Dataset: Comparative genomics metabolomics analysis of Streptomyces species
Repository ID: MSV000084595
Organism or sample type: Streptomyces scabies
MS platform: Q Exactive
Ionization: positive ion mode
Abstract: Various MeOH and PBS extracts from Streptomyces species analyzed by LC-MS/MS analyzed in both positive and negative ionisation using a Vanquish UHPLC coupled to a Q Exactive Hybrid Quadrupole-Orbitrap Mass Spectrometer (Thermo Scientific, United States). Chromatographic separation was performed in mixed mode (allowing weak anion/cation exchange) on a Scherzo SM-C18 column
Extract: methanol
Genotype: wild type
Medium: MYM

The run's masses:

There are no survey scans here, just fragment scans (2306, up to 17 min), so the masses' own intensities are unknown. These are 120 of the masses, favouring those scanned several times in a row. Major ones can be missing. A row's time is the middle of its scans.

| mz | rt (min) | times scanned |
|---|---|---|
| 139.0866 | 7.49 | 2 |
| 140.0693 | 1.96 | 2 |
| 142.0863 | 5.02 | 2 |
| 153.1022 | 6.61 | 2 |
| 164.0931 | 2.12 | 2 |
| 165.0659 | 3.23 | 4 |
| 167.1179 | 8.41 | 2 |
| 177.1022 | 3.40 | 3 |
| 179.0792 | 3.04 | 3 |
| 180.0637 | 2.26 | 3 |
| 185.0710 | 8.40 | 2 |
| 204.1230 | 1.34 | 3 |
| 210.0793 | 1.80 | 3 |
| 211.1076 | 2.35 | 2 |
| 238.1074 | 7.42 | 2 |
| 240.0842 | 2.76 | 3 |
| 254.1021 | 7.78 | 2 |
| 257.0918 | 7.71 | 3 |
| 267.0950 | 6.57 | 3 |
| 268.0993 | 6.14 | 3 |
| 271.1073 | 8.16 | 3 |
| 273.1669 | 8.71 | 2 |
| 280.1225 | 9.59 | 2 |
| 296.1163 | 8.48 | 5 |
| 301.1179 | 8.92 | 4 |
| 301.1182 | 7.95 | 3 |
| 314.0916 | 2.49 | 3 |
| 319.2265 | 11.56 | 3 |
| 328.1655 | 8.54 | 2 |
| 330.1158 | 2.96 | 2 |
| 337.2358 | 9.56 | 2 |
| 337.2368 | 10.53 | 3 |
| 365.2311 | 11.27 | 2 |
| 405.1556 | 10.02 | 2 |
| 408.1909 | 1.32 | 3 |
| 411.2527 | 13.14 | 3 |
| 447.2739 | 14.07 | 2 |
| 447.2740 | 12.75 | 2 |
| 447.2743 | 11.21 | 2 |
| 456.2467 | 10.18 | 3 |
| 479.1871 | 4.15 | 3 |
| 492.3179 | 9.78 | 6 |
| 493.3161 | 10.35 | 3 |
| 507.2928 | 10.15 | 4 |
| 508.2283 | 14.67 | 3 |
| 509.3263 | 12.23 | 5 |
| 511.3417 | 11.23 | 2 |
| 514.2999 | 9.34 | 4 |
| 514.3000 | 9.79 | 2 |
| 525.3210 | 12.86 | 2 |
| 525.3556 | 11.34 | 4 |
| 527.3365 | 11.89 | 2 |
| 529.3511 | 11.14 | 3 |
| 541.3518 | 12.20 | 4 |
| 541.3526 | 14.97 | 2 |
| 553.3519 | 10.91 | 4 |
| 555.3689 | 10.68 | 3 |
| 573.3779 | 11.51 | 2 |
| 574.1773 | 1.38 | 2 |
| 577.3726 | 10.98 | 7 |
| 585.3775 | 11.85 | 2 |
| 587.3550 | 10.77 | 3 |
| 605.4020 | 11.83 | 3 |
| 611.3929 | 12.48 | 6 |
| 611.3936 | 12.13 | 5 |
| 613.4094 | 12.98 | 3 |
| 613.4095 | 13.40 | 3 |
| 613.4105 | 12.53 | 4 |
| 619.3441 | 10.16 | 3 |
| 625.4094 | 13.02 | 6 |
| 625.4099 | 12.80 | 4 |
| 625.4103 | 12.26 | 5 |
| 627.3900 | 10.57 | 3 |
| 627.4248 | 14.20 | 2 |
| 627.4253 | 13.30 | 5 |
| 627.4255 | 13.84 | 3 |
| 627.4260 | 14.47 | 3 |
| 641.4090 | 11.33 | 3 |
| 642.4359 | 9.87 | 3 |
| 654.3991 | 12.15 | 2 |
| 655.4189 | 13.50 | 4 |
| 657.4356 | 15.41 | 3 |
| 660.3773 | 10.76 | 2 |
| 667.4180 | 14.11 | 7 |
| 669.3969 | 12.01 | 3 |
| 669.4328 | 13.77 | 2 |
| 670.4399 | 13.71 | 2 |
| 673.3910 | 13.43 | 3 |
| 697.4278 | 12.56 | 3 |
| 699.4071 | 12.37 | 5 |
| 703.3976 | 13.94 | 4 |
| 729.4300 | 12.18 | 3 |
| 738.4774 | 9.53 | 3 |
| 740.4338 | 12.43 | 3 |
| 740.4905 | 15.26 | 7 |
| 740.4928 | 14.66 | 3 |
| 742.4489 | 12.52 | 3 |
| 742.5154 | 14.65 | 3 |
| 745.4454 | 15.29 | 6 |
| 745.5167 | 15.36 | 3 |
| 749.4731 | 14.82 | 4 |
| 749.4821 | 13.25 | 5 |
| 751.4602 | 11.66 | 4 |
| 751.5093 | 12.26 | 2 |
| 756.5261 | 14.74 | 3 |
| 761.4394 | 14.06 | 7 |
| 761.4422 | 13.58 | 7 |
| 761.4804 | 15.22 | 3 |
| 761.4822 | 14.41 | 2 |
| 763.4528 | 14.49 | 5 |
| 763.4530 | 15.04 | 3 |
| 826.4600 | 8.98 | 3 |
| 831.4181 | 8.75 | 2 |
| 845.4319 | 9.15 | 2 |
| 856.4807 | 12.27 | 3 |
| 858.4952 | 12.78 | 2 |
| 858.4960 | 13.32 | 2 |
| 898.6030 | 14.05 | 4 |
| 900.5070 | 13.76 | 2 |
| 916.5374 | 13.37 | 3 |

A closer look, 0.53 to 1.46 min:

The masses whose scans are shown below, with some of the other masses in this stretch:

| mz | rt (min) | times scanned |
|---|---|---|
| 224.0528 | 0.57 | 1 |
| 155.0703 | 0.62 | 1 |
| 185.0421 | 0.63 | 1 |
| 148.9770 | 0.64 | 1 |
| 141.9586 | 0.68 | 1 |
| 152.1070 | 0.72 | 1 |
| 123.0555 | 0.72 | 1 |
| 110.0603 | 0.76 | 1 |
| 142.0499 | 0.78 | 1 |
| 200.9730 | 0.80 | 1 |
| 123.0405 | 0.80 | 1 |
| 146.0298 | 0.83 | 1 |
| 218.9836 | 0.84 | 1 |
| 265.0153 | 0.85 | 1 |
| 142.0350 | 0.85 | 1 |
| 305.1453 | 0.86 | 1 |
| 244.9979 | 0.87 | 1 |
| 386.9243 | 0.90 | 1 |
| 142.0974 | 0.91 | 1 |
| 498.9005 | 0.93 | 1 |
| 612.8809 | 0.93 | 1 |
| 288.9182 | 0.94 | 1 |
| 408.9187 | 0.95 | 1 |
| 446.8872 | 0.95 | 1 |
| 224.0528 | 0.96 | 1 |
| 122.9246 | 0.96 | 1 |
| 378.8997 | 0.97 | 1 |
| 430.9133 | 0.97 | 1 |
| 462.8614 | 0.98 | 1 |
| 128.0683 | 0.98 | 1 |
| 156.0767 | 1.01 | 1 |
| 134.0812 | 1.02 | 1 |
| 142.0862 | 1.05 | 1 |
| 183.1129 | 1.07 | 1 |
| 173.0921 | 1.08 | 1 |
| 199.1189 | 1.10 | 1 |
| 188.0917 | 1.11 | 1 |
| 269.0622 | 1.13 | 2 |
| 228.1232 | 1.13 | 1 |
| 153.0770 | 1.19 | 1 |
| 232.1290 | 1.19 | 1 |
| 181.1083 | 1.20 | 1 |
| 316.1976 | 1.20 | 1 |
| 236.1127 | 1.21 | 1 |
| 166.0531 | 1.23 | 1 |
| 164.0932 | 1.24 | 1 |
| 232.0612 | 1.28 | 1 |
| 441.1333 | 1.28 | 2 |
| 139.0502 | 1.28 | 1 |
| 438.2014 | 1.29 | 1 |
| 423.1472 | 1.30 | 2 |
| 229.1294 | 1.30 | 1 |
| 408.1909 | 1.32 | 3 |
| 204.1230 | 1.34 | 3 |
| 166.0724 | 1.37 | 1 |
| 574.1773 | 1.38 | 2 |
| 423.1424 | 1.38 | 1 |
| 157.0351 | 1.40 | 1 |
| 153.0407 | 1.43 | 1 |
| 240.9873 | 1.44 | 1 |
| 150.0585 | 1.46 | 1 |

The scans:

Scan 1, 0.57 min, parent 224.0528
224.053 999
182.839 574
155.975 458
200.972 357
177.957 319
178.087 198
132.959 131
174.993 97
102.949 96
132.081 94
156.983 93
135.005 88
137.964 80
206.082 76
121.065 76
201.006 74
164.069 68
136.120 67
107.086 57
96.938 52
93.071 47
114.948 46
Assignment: Ion formula C8H11NNaO5+; adduct and structure open. Another ion of the same compound would help confirm this. Some main peaks are unassigned, so the spectrum may be mixed.

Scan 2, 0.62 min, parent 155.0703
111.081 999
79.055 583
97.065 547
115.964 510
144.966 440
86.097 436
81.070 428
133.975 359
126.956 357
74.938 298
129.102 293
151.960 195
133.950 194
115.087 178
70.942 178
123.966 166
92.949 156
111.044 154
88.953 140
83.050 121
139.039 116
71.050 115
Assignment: Neutral losses: CO2 to 111.081, C2H2O3 to 81.070. By mass alone: 139.039 C7H7O3+, 111.081 C7H11O+, 111.044 C6H7O2+, 97.065 C6H9O+, 81.070 C6H9+.

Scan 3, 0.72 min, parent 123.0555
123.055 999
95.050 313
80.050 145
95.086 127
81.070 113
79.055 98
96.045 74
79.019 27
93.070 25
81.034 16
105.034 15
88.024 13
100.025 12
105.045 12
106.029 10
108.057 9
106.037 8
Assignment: Ion formula C6H7N2O+; adduct and structure open.

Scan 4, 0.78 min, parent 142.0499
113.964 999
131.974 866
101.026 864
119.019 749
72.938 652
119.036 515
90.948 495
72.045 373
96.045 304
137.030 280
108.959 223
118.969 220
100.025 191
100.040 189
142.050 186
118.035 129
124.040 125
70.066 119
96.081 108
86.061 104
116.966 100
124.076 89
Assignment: Ion formula C6H8NO3+; adduct and structure open. This scan alone may not settle the call. Some main peaks are unassigned, so the spectrum may be mixed.

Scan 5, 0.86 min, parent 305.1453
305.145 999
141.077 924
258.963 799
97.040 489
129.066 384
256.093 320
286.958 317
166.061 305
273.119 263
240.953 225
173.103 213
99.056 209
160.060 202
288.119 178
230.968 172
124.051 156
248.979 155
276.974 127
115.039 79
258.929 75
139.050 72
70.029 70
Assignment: Neutral losses: NH3 to 288.119, CH4O to 273.119, C5H8O4 to 173.103. By mass alone: 173.103 C6H13N4O2+, 160.060 C6H10NO4+, 141.077 C5H9N4O+, 139.050 C6H7N2O2+, 129.066 C5H9N2O2+, 124.051 C5H6N3O+, 99.056 C4H7N2O+, 97.040 C4H5N2O+.

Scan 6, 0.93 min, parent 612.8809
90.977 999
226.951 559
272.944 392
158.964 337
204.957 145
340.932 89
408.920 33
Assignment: Reads as inorganic or metal-containing ion. (p = 0.80)

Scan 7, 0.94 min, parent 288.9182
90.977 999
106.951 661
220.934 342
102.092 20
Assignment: Reads as inorganic or metal-containing ion. (p = 0.80)

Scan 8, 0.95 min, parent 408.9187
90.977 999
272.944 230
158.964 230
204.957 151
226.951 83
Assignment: Reads as inorganic or metal-containing ion. (p = 0.80)

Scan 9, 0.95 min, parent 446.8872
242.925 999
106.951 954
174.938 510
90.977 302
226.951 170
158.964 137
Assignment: Reads as inorganic or metal-containing ion. (p = 0.80)

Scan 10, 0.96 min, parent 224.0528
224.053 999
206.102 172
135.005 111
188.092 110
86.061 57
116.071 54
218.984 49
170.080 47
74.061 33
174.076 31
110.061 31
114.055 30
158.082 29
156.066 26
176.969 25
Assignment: Ion formula C8H11NNaO5+; adduct and structure open. Another ion of the same compound would help confirm this.

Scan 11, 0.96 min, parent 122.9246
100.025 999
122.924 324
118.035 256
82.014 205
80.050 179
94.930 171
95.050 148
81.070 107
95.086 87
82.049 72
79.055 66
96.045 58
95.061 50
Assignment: Neutral losses: CO to 94.930.

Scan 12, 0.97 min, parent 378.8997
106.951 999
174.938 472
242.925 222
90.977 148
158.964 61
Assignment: Reads as inorganic or metal-containing ion. (p = 0.80)

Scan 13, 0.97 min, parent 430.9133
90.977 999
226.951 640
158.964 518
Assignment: Reads as salt cluster ion. (p = 0.84)

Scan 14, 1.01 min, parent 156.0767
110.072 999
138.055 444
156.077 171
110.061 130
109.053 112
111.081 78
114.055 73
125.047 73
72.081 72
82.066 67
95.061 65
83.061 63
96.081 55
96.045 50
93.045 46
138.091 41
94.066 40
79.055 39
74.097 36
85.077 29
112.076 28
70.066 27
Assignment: Tentatively histidine, NC(Cc1c[nH]cn1)C(=O)O or a related isomer (C6H9N3O2, [M+H]+). (p = 0.63).
Ranked candidates for C6H9N3O2 [M+H]+: histidine, NC(Cc1c[nH]cn1)C(=O)O, p=31%; not listed, p=69%
Peak assignments: 72.081 C4H10N+; 82.066 C5H8N+; 83.061 C4H7N2+; 93.045 C5H5N2+; 95.061 C5H7N2+; 96.045 C5H6NO+; 110.072 C5H8N3+; 114.055 C5H8NO2+; 156.077 C6H10N3O2+ precursor

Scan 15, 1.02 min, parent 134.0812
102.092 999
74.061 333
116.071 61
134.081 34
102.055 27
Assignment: Ion C5H12NO3+, likely [M+H]+ of C5H11NO3; structure open.

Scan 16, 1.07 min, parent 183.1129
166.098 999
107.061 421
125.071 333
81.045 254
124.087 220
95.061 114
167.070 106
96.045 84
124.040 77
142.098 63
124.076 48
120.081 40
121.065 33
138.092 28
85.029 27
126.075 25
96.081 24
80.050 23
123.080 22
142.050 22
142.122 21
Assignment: Best ion formula, uncertain: C9H15N2O2+.

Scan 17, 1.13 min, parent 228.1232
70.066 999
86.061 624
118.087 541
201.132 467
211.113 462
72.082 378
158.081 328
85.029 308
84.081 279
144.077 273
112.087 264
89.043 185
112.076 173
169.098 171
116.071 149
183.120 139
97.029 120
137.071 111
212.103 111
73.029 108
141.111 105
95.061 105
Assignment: Best ion formula, uncertain: C11H18NO4+. The call may need more than this one scan. (p = 0.60).
Peak assignments: 70.066 C4H8N+; 72.082 C4H10N+; 73.029 C3H5O2+; 84.081 C5H10N+; 85.029 C4H5O2+; 86.061 C4H8NO+; 97.029 C5H5O2+; 112.076 C6H10NO+; 116.071 C5H10NO2+; 118.087 C5H12NO2+; 158.081 C7H12NO3+

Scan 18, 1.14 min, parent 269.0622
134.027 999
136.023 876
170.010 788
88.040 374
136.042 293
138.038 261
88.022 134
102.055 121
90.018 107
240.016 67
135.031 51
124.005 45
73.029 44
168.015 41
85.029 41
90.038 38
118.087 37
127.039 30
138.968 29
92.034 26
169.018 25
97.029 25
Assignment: [M+H]+ of C8H16N2O4S2; best candidate, uncertain: CNC(CSSCC(NC)C(=O)O)C(=O)O. (p = 0.57). Class: Carboxylic acids and derivatives. This scan alone may not settle the call.
Ranked candidates for C8H16N2O4S2 [M+H]+: CNC(CSSCC(NC)C(=O)O)C(=O)O, p=57%; not listed, p=43%
Peak assignments: 73.029 C3H5O2+; 85.029 C4H5O2+; 88.022 C3H6NS+; 88.040 C3H6NO2+; 90.018 C2H4NO3+; 102.055 C4H8NO2+; 134.027 C4H8NO2S+; 136.042 C4H10NO2S+; 138.038 C7H8NS+; 168.015 C4H10NO2S2+; 170.010 C7H8NS2+

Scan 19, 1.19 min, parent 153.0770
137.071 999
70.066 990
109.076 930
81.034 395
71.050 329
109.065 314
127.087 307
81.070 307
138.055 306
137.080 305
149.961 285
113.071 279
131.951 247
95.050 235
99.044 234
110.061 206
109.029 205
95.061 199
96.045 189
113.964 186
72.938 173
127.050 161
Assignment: Best ion formula, uncertain: C6H9N4O+. Some main peaks are unassigned, so the spectrum may be mixed.

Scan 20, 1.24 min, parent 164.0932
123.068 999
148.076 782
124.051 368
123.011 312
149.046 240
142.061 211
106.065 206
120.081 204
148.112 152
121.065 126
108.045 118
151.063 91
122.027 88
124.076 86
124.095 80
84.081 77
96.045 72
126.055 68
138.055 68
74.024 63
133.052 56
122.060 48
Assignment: By mass alone: 148.076 C9H10NO+, 124.076 C7H10NO+, 121.065 C8H9O+, 120.081 C8H10N+, 108.045 C6H6NO+, 106.065 C7H8N+, 96.045 C5H6NO+, 84.081 C5H10N+, 74.024 C2H4NO2+.

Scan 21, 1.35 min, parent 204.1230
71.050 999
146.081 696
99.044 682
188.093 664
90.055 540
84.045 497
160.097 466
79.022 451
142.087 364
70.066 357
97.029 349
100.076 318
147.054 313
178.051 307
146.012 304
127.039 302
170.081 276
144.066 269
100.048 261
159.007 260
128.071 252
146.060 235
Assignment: Ion formula C9H18NO4+; adduct and structure open. (p = 0.98).
Peak assignments: 70.066 C4H8N+; 71.050 C4H7O+; 84.045 C4H6NO+; 90.055 C3H8NO2+; 97.029 C5H5O2+; 99.044 C5H7O2+; 100.076 C5H10NO+; 127.039 C6H7O3+; 128.071 C6H10NO2+; 142.087 C7H12NO2+; 144.066 C6H10NO3+; 146.081 C6H12NO3+; 160.097 C7H14NO3+; 170.081 C8H12NO3+; 188.093 C8H14NO4+

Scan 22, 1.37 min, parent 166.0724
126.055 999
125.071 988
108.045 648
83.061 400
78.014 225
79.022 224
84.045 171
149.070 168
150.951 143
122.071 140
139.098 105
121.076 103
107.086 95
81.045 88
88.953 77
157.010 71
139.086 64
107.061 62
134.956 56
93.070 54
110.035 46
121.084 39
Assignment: Best ion formula, uncertain: C6H8N5O+. This scan alone may not settle the call. Some main peaks are unassigned, so the spectrum may be mixed.

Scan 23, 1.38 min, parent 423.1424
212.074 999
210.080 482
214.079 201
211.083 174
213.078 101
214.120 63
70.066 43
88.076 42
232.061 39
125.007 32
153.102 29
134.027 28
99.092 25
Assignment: Best ion formula, uncertain: C15H24N6NaO5S+. Another ion of the same compound would help confirm this. (p = 0.71).
Peak assignments: 70.066 C4H8N+; 88.076 C4H10NO+; 212.074 C10H14NO2S+; 214.120 C12H17NNaO+

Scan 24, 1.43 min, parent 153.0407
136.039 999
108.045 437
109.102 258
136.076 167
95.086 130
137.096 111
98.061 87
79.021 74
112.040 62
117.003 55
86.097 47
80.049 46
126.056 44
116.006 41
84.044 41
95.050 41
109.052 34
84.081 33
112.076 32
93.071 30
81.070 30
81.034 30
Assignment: By mass alone: 112.040 C5H6NO2+, 108.045 C6H6NO+, 98.061 C5H8NO+.

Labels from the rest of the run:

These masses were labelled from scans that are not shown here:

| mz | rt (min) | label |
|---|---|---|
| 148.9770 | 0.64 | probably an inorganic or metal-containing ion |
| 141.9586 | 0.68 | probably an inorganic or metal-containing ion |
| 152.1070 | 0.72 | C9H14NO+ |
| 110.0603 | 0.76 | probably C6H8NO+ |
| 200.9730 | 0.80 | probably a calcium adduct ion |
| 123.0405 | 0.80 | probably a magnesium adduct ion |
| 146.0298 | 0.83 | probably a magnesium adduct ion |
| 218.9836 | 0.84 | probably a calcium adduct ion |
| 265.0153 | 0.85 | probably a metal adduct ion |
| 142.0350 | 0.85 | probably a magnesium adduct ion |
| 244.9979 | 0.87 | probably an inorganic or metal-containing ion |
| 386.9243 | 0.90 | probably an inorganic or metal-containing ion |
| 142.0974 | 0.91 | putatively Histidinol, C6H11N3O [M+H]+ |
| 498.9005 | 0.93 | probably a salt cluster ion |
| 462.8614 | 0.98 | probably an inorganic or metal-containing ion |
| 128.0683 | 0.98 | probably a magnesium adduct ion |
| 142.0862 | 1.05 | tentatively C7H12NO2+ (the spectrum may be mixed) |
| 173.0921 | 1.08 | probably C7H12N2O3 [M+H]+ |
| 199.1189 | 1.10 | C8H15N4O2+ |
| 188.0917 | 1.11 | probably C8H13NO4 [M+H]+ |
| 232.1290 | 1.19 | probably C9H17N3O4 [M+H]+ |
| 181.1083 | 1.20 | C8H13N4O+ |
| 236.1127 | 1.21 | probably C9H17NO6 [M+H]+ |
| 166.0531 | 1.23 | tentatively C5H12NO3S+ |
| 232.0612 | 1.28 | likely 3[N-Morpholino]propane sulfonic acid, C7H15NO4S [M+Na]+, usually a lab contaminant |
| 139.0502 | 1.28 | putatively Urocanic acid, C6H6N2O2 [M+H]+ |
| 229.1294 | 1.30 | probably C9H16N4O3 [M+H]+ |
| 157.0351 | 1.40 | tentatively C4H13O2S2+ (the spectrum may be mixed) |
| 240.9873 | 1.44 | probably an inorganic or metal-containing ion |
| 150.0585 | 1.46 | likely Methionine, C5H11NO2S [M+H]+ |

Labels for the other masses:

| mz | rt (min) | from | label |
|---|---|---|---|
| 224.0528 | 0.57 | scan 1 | probably C8H11NNaO5+ (the spectrum may be mixed) |
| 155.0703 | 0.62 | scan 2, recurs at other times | unassigned (perhaps background, or a peak's tail) |
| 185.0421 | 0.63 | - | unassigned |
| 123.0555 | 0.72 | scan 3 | probably C6H7N2O+ |
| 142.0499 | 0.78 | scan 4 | probably C6H8NO3+ (the spectrum may be mixed) |
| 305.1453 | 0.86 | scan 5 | unassigned |
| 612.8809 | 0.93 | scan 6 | probably an inorganic or metal-containing ion |
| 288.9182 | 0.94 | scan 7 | probably an inorganic or metal-containing ion |
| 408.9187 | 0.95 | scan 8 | probably an inorganic or metal-containing ion |
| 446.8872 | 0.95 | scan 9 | probably an inorganic or metal-containing ion |
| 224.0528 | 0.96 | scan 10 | probably C8H11NNaO5+ |
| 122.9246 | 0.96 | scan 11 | unassigned |
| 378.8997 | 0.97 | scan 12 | probably an inorganic or metal-containing ion |
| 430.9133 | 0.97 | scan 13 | probably a salt cluster ion |
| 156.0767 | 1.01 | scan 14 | tentatively histidine or an isomer, C6H9N3O2 [M+H]+ |
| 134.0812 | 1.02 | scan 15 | probably C5H11NO3 [M+H]+ |
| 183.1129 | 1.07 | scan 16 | tentatively C9H15N2O2+ |
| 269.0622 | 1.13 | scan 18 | tentatively CNC(CSSCC(NC)C(=O)O)C(=O)O, C8H16N2O4S2 [M+H]+ |
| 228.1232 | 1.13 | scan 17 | tentatively C11H18NO4+ |
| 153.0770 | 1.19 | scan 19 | tentatively C6H9N4O+ (the spectrum may be mixed) |
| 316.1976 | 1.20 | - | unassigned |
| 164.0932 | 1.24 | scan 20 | unassigned |
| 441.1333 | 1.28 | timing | probably [2M+Na]+ of the molecule that gives 232.0612 (likely 3[N-Morpholino]propane sulfonic acid), usually a lab contaminant |
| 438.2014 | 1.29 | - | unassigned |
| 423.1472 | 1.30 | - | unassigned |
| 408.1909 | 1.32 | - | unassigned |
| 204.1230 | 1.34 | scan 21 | C9H18NO4+ |
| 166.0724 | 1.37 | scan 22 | tentatively C6H8N5O+ (the spectrum may be mixed) |
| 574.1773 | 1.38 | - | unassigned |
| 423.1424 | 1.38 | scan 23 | tentatively C15H24N6NaO5S+ |
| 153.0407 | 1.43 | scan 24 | unassigned |

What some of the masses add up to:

- At 1.28 min, 2 masses probably come from one molecule, likely 3[N-Morpholino]propane sulfonic acid (C7H15NO4S), usually a lab contaminant: 232.0612 [M+Na]+ and 441.1333 [2M+Na]+.